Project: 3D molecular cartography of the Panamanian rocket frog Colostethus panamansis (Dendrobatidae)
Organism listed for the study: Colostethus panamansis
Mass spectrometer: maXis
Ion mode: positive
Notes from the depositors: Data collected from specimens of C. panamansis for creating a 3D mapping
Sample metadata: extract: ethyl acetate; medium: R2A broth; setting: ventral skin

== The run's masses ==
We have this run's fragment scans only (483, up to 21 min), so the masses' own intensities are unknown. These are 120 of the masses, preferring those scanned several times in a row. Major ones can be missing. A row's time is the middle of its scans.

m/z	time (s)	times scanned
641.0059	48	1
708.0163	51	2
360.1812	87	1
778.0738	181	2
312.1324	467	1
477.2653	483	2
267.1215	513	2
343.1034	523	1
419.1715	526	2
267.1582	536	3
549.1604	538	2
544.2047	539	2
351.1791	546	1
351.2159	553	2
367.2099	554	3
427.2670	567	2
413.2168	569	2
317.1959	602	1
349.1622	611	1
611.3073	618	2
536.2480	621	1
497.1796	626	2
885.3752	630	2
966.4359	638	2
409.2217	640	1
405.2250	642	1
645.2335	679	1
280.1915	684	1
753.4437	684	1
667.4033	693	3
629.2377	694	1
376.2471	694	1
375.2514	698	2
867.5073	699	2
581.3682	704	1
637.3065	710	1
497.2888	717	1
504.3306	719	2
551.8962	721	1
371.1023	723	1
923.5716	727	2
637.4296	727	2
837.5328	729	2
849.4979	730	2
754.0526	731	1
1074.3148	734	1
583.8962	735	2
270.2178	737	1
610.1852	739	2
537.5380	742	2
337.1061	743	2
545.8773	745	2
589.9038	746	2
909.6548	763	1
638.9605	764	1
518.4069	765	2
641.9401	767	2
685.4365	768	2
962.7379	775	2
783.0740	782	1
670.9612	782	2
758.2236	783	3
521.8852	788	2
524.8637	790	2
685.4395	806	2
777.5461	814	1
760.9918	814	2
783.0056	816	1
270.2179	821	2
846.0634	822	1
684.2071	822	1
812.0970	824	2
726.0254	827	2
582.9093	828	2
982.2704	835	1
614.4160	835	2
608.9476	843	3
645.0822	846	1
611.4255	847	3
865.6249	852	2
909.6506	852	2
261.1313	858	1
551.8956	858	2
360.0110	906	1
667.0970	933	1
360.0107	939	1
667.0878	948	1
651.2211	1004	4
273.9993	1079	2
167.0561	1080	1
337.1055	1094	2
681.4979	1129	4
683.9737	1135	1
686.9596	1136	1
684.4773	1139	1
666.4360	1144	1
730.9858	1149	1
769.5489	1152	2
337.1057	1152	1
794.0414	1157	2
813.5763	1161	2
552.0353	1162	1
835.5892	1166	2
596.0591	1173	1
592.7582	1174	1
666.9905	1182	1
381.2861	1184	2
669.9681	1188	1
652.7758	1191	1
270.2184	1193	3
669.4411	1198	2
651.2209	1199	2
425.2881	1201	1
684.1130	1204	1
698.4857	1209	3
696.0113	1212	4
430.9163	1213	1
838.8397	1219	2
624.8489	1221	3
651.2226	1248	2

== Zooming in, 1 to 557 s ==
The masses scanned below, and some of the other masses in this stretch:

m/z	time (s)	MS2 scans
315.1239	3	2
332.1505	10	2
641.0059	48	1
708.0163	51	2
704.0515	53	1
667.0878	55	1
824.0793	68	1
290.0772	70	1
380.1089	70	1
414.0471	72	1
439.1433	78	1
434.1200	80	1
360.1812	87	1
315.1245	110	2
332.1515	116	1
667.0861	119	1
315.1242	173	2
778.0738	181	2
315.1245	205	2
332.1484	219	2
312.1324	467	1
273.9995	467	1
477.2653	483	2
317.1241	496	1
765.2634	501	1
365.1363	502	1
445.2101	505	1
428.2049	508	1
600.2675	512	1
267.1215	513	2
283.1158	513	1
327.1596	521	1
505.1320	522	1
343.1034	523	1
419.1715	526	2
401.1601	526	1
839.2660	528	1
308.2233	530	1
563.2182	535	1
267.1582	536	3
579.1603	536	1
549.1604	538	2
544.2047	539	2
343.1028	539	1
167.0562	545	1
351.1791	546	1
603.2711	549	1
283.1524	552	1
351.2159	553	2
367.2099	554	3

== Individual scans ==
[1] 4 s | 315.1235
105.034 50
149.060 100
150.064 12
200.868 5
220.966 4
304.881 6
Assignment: Likely Diethylene glycol dibenzoate, O=C(OCCOCCOC(=O)c1ccccc1)c1ccccc1 or a close isomer (C18H18O5, [M+H]+). (p = 0.89).
Peak formulas, by exact mass:
  149.060: C9H9O2+
  105.034: C7H5O+
Structure candidates for C18H18O5 [M+H]+, most likely first:
  Diethylene glycol dibenzoate, O=C(OCCOCCOC(=O)c1ccccc1)c1ccccc1: 0.42
  not listed: 0.58

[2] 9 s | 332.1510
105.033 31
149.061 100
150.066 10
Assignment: Tentative composition C18H22NO5+. Another ion of the same compound would help confirm this. (p = 0.71).
Peak formulas, by exact mass:
  149.061: C9H9O2+
  105.033: C7H5O+

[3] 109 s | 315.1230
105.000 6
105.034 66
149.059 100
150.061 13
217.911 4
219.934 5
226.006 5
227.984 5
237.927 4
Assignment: Likely Diethylene glycol dibenzoate, O=C(OCCOCCOC(=O)c1ccccc1)c1ccccc1 (C18H18O5, [M+H]+). A better scan would help confirm this. (p = 0.83).
Peak formulas, by exact mass:
  149.059: C9H9O2+
  105.034: C7H5O+ benzoyl
Structure candidates for C18H18O5 [M+H]+, most likely first:
  Diethylene glycol dibenzoate, O=C(OCCOCCOC(=O)c1ccccc1)c1ccccc1: 0.83
  not listed: 0.17

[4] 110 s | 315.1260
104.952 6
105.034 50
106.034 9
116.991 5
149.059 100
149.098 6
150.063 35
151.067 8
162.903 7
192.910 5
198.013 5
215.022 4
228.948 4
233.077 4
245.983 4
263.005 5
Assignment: Likely Diethylene glycol dibenzoate, O=C(OCCOCCOC(=O)c1ccccc1)c1ccccc1 or a close isomer (C18H18O5, [M+H]+). (p = 0.87).
Peak formulas, by exact mass:
  149.098: C10H13O+
  149.059: C9H9O2+
  105.034: C7H5O+
Structure candidates for C18H18O5 [M+H]+, most likely first:
  Diethylene glycol dibenzoate, O=C(OCCOCCOC(=O)c1ccccc1)c1ccccc1: 0.43
  not listed: 0.57

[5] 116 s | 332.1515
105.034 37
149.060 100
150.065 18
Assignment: Tentatively Diethylene glycol dibenzoate, O=C(OCCOCCOC(=O)c1ccccc1)c1ccccc1 (C18H18O5, [M+NH4]+). (p = 0.55). Likely class: Benzene and substituted derivatives.
Peak formulas, by exact mass:
  149.060: C9H9O2+
  105.034: C7H5O+
Structure candidates for C18H18O5 [M+NH4]+, most likely first:
  Diethylene glycol dibenzoate, O=C(OCCOCCOC(=O)c1ccccc1)c1ccccc1: 0.55
  not listed: 0.45

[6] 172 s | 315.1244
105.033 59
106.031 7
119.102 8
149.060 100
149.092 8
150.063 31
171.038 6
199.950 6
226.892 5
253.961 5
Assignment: Likely Diethylene glycol dibenzoate, O=C(OCCOCCOC(=O)c1ccccc1)c1ccccc1 or a close isomer (C18H18O5, [M+H]+). (p = 0.87).
Peak formulas, by exact mass:
  149.060: C9H9O2+
  105.033: C7H5O+
Structure candidates for C18H18O5 [M+H]+, most likely first:
  Diethylene glycol dibenzoate, O=C(OCCOCCOC(=O)c1ccccc1)c1ccccc1: 0.46
  not listed: 0.54

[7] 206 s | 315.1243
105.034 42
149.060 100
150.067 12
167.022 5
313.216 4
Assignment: Likely Diethylene glycol dibenzoate, O=C(OCCOCCOC(=O)c1ccccc1)c1ccccc1 or a close isomer (C18H18O5, [M+H]+). (p = 0.88).
Peak formulas, by exact mass:
  149.060: C9H9O2+
  105.034: C7H5O+
Structure candidates for C18H18O5 [M+H]+, most likely first:
  Diethylene glycol dibenzoate, O=C(OCCOCCOC(=O)c1ccccc1)c1ccccc1: 0.47
  not listed: 0.53

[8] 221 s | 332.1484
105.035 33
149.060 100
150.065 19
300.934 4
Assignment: Likely Diethylene glycol dibenzoate, O=C(OCCOCCOC(=O)c1ccccc1)c1ccccc1 (C18H18O5, [M+NH4]+). (p = 0.85). Likely class: Benzene and substituted derivatives. A better scan would help confirm this.
Peak formulas, by exact mass:
  149.060: C9H9O2+
  105.035: C7H5O+ benzoyl
Structure candidates for C18H18O5 [M+NH4]+, most likely first:
  Diethylene glycol dibenzoate, O=C(OCCOCCOC(=O)c1ccccc1)c1ccccc1: 0.85
  not listed: 0.15

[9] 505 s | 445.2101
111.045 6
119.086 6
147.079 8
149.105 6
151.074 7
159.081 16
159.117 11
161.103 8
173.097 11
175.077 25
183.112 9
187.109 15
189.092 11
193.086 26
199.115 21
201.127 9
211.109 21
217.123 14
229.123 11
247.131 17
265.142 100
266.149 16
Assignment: C21H32O10, [M+H]+: CC(C=CC1(O)C2(C)COC1(C)CC(OC1OC(CO)C(O)C(O)C1O)C2)=CC(=O)O or an isomer (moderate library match). Belongs to Prenol lipids.
Peak formulas, by exact mass:
  265.142: C15H21O4+
  247.131: C15H19O3+
  229.123: C15H17O2+
  217.123: C14H17O2+
  201.127: C14H17O+
  193.086: C11H13O3+
  189.092: C12H13O2+
  175.077: C11H11O2+
  173.097: C12H13O+
  159.117: C12H15+
  159.081: C11H11O+
  147.079: C10H11O+
  119.086: C9H11+
  111.045: C6H7O2+

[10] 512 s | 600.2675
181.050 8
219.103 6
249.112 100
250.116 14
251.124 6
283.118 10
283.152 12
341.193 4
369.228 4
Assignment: Tentative: Lyoniresinol 9'-glucoside (C28H38O13, [M+NH4]+), C1(COC2OC(CO)C(O)C(O)C2O)C(CO)Cc2cc(OC)c(O)c(OC)c2C1c1cc(OC)c(O)c(OC)c1, or a close isomer. Could also be COc1cc(C2c3cc(OC)c(OC4OC(CO)C(O)C(O)C4O)c(OC)c3CC(CO)C2CO)cc(OC)c1O. Class: Lignans, neolignans and related compounds > Lignan glycosides.
Peak formulas, by exact mass:
  249.112: C14H17O4+
  219.103: C13H15O3+

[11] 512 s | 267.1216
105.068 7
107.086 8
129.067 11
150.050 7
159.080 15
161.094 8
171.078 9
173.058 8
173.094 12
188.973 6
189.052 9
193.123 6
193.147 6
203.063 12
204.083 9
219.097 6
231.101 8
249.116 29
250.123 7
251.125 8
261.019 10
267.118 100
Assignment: Precursor loses 2 H2O to 231.101, C2H2O3 to 193.123, C6H10O5 to 105.068.

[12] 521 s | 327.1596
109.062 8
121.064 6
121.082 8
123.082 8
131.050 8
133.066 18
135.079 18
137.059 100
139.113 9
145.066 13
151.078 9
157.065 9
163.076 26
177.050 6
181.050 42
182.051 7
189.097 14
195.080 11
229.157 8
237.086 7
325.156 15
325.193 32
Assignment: The ion is C20H23O4+. (p = 1.00).
Peak formulas, by exact mass:
  229.157: C16H21O+ loss of C4H2O3
  195.080: C14H11O+
  181.050: C9H9O4+
  163.076: C10H11O2+
  157.065: C11H9O+
  145.066: C10H9O+
  139.113: C9H15O+
  137.059: C8H9O2+
  135.079: C9H11O+
  133.066: C9H9O+
  131.050: C9H7O+
  123.082: C8H11O+
  121.064: C8H9O+
Structure candidates for C20H26O6 [M+H-2H2O]+, most likely first:
  Secoisolariciresinol, COc1cc(CC(CO)C(CO)Cc2ccc(O)c(OC)c2)ccc1O: 0.14
  not listed: 0.86

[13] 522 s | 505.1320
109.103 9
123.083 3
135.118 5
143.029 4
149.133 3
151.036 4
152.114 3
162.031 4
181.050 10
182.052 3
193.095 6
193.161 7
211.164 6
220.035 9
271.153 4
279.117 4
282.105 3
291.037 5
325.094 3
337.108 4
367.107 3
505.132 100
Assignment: Low-mass fragments fit 149.133 C11H17+, 135.118 C10H15+, 109.103 C8H13+.

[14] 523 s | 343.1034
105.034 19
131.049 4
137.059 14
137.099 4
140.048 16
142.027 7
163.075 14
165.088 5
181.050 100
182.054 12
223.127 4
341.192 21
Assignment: The ion is C15H19O9+. (p = 0.95).
Peak formulas, by exact mass:
  181.050: C9H9O4+
  163.075: C10H11O2+
  137.059: C8H9O2+
  131.049: C9H7O+
  105.034: C7H5O+

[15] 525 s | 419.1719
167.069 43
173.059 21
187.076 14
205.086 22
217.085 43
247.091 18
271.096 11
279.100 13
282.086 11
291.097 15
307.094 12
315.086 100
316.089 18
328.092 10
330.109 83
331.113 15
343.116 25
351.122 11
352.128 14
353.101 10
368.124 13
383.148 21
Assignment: Likely syringaresinol, COc1cc(C2OCC3C(c4cc(OC)c(O)c(OC)c4)OCC23)cc(OC)c1O or a close isomer (C22H26O8, [M+H]+). (p = 0.78).
Peak formulas, by exact mass:
  383.148: C22H23O6+ loss of 2 H2O
  353.101: C20H17O6+
  351.122: C21H19O5+
  343.116: C19H19O6+ loss of C3H8O2
  315.086: C17H15O6+
  307.094: C19H15O4+
  271.096: C16H15O4+
  217.085: C13H13O3+
  205.086: C12H13O3+
  187.076: C12H11O2+
  173.059: C11H9O2+
  167.069: C9H11O3+
Structure candidates for C22H26O8 [M+H]+, most likely first:
  syringaresinol, COc1cc(C2OCC3C(c4cc(OC)c(O)c(OC)c4)OCC23)cc(OC)c1O: 0.41
  not listed: 0.59

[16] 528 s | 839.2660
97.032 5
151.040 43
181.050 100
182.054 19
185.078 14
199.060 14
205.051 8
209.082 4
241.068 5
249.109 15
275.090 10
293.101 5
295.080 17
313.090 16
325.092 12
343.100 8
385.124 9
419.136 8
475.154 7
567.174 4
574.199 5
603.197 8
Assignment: C38H47O21+; most likely C38H46O21 as [M+H]+. No structure assigned. (p = 0.90). Likely class: Tannins.
Peak formulas, by exact mass:
  325.092: C15H17O8+
  313.090: C14H17O8+
  295.080: C14H15O7+
  293.101: C15H17O6+
  275.090: C15H15O5+
  241.068: C11H13O6+
  209.082: C11H13O4+
  205.051: C11H9O4+
  199.060: C9H11O5+
  181.050: C9H9O4+
  151.040: C8H7O3+

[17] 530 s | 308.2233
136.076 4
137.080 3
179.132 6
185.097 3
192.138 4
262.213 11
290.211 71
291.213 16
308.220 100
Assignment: C18H30NO3+; most likely C18H29NO3 as [M+H]+. No structure assigned. (p = 0.94).
Peak formulas, by exact mass:
  308.220: C18H30NO3+ (precursor)
  290.211: C18H28NO2+ loss of H2O
  262.213: C17H28NO+ loss of CH2O2
  192.138: C12H18NO+
  136.076: C8H10NO+
Structure candidates for C18H29NO3 [M+H]+, most likely first:
  1-hydroxy-12-(5-hydroxy-6-methylpyridin-2-yl)dodecan-6-one, Cc1nc(CCCCCCC(=O)CCCCCO)ccc1O: 0.06
  12-(4-hydroxyanilino)dodecanoic acid, O=C(O)CCCCCCCCCCCNc1ccc(O)cc1: 0.04
  O=C(O)CC1(CN2CC3(CCCCC3)CC2=O)CCCCC1: 0.03
  not listed: 0.87

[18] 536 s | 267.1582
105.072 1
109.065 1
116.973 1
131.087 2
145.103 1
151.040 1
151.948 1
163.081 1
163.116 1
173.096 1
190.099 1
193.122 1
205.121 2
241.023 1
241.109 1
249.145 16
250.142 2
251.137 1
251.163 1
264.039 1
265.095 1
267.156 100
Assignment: Tentative composition C15H23O4+. A better scan would help confirm this.

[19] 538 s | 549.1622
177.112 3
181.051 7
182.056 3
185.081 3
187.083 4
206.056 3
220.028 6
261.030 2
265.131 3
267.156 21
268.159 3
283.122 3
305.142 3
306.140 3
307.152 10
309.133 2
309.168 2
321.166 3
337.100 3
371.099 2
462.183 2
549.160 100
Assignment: Tentative composition C24H30NaO13+. Another ion of the same compound would help confirm this. (p = 0.69).
Peak formulas, by exact mass:
  549.160: C24H30NaO13+ (precursor)
  337.100: C9H21O13+
  305.142: C17H21O5+
  265.131: C11H21O7+
  185.081: C9H13O4+
  181.051: C9H9O4+
  177.112: C8H17O4+

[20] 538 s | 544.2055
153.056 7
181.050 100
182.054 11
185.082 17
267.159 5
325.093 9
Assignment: [M+NH4]+ of C24H30O13; a weak lead is COc1cc(C(=O)OCC2OC(Oc3cc(OC)c(OC)c(OC)c3)C(O)C(O)C2O)cc(OC)c1O or something close to it. (p = 0.53).
Peak formulas, by exact mass:
  325.093: C15H17O8+
  267.159: C15H23O4+
  185.082: C9H13O4+
  181.050: C9H9O4+
  153.056: C8H9O3+
Structure candidates for C24H30O13 [M+NH4]+, most likely first:
  COc1cc(C(=O)OCC2OC(Oc3cc(OC)c(OC)c(OC)c3)C(O)C(O)C2O)cc(OC)c1O: 0.38
  not listed: 0.62

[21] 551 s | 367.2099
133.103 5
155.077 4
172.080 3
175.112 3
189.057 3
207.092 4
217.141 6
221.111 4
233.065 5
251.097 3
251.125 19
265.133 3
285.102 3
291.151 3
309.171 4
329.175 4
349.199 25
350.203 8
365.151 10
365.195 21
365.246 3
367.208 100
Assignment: Precursor loses H2O to 349.199.

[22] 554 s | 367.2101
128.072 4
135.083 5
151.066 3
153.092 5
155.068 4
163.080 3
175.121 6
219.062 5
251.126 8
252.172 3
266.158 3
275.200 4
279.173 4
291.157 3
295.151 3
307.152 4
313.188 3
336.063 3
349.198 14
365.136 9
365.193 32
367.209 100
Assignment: Precursor loses H2O to 349.198. Low-mass fragments fit 128.072 C6H10NO2+.

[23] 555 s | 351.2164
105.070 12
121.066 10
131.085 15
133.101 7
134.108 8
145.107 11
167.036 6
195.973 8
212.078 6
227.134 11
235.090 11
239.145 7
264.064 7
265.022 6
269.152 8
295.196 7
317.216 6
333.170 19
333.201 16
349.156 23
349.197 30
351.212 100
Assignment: Tentative composition C20H31O5+.

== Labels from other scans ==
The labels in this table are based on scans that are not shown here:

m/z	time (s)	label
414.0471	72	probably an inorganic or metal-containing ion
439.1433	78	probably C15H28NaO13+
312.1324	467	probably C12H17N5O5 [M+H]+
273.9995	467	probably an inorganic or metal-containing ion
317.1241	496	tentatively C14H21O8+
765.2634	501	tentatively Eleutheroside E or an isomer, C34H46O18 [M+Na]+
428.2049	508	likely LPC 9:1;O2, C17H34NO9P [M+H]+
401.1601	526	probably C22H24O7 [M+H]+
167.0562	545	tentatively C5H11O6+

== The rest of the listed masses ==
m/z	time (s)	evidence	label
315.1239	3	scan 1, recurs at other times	likely Diethylene glycol dibenzoate or an isomer, C18H18O5 [M+H]+, usually a lab contaminant (perhaps background, or a peak's tail)
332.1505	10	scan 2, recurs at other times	tentatively C18H22NO5+ (perhaps background, or a peak's tail)
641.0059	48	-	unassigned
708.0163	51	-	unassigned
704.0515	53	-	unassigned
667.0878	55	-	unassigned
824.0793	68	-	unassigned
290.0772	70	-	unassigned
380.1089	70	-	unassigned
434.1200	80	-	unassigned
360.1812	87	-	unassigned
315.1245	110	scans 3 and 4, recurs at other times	likely Diethylene glycol dibenzoate, C18H18O5 [M+H]+, usually a lab contaminant (perhaps background, or a peak's tail)
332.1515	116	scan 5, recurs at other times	tentatively Diethylene glycol dibenzoate, C18H18O5 [M+NH4]+, usually a lab contaminant (perhaps background, or a peak's tail)
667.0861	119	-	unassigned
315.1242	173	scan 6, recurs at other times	likely Diethylene glycol dibenzoate or an isomer, C18H18O5 [M+H]+, usually a lab contaminant (perhaps background, or a peak's tail)
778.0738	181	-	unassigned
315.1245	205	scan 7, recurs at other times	likely Diethylene glycol dibenzoate or an isomer, C18H18O5 [M+H]+, usually a lab contaminant (perhaps background, or a peak's tail)
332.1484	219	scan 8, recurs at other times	likely Diethylene glycol dibenzoate, C18H18O5 [M+NH4]+, usually a lab contaminant (perhaps background, or a peak's tail)
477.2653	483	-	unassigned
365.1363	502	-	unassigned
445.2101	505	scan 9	tentatively CC(C=CC1(O)C2(C)COC1(C)CC(OC1OC(CO)C(O)C(O)C1O)C2)=CC(=O)O or an isomer, C21H32O10 [M+H]+
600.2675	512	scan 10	tentatively Lyoniresinol 9'-glucoside or an isomer, C28H38O13 [M+NH4]+
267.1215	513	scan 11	unassigned
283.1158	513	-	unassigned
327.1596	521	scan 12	C20H23O4+
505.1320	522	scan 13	unassigned
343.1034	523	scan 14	C15H19O9+
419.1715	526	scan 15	likely syringaresinol or an isomer, C22H26O8 [M+H]+
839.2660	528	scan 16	probably C38H46O21 [M+H]+
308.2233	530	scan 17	probably C18H29NO3 [M+H]+
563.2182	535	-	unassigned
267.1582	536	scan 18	tentatively C15H23O4+
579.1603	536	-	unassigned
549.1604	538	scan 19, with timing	probably [M+Na]+ of the molecule that gives 544.2047 (C24H30O13)
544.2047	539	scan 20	tentatively COc1cc(C(=O)OCC2OC(Oc3cc(OC)c(OC)c(OC)c3)C(O)C(O)C2O)cc(OC)c1O or an isomer, C24H30O13 [M+NH4]+
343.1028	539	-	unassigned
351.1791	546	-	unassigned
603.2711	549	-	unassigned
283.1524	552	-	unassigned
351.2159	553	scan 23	tentatively C20H31O5+
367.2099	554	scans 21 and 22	unassigned

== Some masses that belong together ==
- At 539 s, 2 masses probably come from one molecule, tentatively COc1cc(C(=O)OCC2OC(Oc3cc(OC)c(OC)c(OC)c3)C(O)C(O)C2O)cc(OC)c1O or an isomer (C24H30O13): 544.2047 [M+NH4]+ and 549.1604 [M+Na]+.